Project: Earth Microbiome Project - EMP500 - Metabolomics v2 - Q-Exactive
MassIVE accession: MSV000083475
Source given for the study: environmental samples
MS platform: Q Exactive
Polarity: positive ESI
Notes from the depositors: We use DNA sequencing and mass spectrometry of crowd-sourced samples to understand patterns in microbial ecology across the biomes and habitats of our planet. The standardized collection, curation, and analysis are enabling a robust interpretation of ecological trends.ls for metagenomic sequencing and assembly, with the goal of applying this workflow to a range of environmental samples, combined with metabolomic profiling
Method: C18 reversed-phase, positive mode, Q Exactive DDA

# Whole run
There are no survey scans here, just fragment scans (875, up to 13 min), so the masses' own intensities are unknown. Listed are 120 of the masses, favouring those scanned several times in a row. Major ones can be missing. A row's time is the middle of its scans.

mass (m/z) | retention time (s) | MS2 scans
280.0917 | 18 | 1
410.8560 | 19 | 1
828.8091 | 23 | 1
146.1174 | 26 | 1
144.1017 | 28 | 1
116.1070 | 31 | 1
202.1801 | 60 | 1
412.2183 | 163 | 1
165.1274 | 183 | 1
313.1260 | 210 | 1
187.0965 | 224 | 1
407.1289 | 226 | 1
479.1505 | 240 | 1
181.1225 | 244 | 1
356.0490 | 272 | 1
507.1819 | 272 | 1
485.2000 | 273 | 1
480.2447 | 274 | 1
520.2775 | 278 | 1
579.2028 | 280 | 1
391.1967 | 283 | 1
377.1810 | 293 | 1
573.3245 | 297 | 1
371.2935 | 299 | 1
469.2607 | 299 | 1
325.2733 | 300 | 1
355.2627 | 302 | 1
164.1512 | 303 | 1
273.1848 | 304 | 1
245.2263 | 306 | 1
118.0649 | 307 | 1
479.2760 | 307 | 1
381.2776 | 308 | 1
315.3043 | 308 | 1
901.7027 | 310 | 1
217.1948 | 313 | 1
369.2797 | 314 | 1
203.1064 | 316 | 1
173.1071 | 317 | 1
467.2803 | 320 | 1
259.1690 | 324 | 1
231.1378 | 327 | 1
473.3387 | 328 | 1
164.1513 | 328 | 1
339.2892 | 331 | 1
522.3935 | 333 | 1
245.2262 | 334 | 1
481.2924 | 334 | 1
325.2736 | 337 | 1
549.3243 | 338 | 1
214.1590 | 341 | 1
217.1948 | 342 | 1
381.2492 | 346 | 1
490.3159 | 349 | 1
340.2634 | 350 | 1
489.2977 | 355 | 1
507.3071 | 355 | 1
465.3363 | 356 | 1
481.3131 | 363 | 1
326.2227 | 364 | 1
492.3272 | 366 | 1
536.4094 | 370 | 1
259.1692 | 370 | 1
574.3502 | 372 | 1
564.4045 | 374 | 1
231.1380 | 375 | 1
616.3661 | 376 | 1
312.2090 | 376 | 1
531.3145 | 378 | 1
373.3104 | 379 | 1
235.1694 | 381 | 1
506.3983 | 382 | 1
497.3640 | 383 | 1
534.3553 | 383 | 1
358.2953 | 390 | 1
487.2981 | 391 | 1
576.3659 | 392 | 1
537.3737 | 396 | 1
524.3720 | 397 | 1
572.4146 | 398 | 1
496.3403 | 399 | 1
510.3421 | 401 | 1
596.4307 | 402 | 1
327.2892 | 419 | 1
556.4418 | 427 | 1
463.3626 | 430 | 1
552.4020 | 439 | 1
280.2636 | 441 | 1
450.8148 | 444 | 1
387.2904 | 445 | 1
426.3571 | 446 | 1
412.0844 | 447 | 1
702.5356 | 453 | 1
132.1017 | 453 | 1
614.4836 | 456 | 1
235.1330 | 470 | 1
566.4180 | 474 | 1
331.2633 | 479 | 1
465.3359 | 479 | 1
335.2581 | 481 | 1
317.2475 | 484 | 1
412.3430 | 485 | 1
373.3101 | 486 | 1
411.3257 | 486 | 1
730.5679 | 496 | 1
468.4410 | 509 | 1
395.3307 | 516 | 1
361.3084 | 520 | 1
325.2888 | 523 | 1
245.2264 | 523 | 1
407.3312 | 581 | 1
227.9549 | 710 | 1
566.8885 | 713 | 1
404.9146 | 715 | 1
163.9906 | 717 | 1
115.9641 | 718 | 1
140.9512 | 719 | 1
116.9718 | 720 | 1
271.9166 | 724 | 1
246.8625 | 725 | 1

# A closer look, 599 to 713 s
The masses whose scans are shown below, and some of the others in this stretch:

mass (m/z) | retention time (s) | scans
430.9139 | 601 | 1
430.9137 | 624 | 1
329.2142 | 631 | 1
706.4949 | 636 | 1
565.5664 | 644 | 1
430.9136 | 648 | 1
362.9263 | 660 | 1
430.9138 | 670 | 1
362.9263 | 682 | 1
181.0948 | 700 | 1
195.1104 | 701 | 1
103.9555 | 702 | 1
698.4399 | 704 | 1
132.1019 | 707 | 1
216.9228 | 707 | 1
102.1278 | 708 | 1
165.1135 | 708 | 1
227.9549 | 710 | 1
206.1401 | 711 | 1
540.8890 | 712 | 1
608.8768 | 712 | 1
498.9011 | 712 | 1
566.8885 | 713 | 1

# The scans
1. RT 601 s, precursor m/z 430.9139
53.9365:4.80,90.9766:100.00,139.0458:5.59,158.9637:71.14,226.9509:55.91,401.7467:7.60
Reads as salt cluster ion.

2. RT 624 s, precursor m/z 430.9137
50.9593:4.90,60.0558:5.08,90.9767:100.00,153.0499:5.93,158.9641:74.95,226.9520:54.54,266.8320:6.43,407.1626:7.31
Reads as salt cluster ion.

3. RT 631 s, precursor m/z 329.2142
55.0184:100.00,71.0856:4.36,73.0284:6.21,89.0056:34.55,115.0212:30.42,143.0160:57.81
Tentative formulas, best first: C18H33O3S+, score 0.57. Under C18H33O3S+: fragments: 143.0160 C6H7O2S+, 115.0212 C5H7OS+, 89.0056 C3H5OS+, 73.0284 C3H5O2+, 71.0856 C5H11+, 55.0184 C3H3O+.

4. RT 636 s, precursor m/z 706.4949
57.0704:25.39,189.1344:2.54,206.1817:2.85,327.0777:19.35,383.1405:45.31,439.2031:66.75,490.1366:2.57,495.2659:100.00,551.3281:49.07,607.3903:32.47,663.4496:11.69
Small ions: 57.0704 C4H9+. Tentative formulas, best first: C46H64N3O3+, score 0.18.

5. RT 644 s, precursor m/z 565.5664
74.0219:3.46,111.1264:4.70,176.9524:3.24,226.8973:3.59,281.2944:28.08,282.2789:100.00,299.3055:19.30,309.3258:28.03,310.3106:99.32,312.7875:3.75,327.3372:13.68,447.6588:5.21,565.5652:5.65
Likely N-[2-(hexadecanoylamino)ethyl]octadecanamide, CCCCCCCCCCCCCCCCCC(=O)NCCNC(=O)CCCCCCCCCCCCCCC or a close isomer (C36H72N2O2, [M+H]+).
Annotated peaks: 281.2944 C18H37N2+; 282.2789 C18H36NO+; 299.3055 C18H39N2O+; 309.3258 C20H41N2+; 310.3106 C20H40NO+; 327.3372 C20H43N2O+; 565.5652 C36H73N2O2+ precursor

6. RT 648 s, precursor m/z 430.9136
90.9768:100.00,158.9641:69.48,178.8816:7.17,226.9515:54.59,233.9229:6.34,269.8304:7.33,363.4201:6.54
Reads as salt cluster ion.

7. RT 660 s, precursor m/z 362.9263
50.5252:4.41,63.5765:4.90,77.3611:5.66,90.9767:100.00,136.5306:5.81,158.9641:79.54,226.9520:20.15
Reads as salt cluster ion.

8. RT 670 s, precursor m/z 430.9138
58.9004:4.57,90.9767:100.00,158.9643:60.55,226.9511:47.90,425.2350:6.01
Reads as salt cluster ion.

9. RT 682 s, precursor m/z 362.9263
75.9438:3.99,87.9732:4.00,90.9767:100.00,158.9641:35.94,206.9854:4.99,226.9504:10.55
Reads as salt cluster ion.

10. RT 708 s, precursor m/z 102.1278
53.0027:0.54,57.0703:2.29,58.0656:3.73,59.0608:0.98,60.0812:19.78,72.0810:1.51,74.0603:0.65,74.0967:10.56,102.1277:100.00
Composition C6H16N+; not identified further. Class: Organonitrogen compounds.
Annotated peaks: 57.0703 C4H9+ (loss of C2H7N); 58.0656 C3H8N+ (loss of C3H8); 60.0812 C3H10N+ (loss of C3H6); 72.0810 C4H10N+ (loss of C2H6); 74.0967 C4H12N+ (loss of C2H4); 102.1277 C6H16N+ precursor

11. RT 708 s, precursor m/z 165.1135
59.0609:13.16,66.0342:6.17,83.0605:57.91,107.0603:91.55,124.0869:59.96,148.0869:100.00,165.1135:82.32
Composition C8H13N4+; not identified further.
Annotated peaks: 59.0609 C2H7N2+ (loss of C6H6N2); 66.0342 C4H4N+ (loss of C4H9N3); 83.0605 C4H7N2+ (loss of C4H6N2); 107.0603 C6H7N2+ (loss of C2H6N2); 124.0869 C6H10N3+ (loss of C2H3N); 148.0869 C8H10N3+ (loss of NH3); 165.1135 C8H13N4+ precursor

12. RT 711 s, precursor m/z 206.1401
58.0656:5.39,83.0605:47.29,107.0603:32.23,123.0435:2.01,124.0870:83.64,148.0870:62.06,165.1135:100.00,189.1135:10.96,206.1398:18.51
Composition C10H16N5+; not identified further.
Annotated peaks: 58.0656 C3H8N+ (loss of C7H8N4); 83.0605 C4H7N2+ (loss of C6H9N3); 107.0603 C6H7N2+ (loss of C4H9N3); 124.0870 C6H10N3+ (loss of C4H6N2); 148.0870 C8H10N3+ (loss of C2H6N2); 165.1135 C8H13N4+ (loss of C2H3N); 189.1135 C10H13N4+ (loss of NH3); 206.1398 C10H16N5+ precursor

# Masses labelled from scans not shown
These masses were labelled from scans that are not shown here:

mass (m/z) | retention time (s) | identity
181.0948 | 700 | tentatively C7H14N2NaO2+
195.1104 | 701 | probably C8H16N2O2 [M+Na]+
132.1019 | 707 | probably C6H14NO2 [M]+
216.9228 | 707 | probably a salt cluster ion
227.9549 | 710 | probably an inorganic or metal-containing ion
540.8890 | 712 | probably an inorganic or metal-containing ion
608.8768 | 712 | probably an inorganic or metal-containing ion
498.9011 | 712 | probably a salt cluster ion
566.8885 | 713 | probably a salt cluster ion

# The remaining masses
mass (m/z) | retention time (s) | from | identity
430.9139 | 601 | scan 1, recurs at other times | probably a salt cluster ion (perhaps background, or a peak's tail)
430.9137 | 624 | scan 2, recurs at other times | probably a salt cluster ion (perhaps background, or a peak's tail)
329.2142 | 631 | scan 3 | no label
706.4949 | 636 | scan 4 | no label
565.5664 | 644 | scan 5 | likely N-[2-(hexadecanoylamino)ethyl]octadecanamide or an isomer, C36H72N2O2 [M+H]+, usually a lab contaminant
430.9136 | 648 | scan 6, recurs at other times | probably a salt cluster ion (perhaps background, or a peak's tail)
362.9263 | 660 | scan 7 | probably a salt cluster ion
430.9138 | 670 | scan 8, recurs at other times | probably a salt cluster ion (perhaps background, or a peak's tail)
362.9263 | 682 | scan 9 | probably a salt cluster ion
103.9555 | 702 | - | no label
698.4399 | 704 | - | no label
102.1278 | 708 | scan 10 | C6H16N+
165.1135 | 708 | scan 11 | C8H13N4+
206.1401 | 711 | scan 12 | C10H16N5+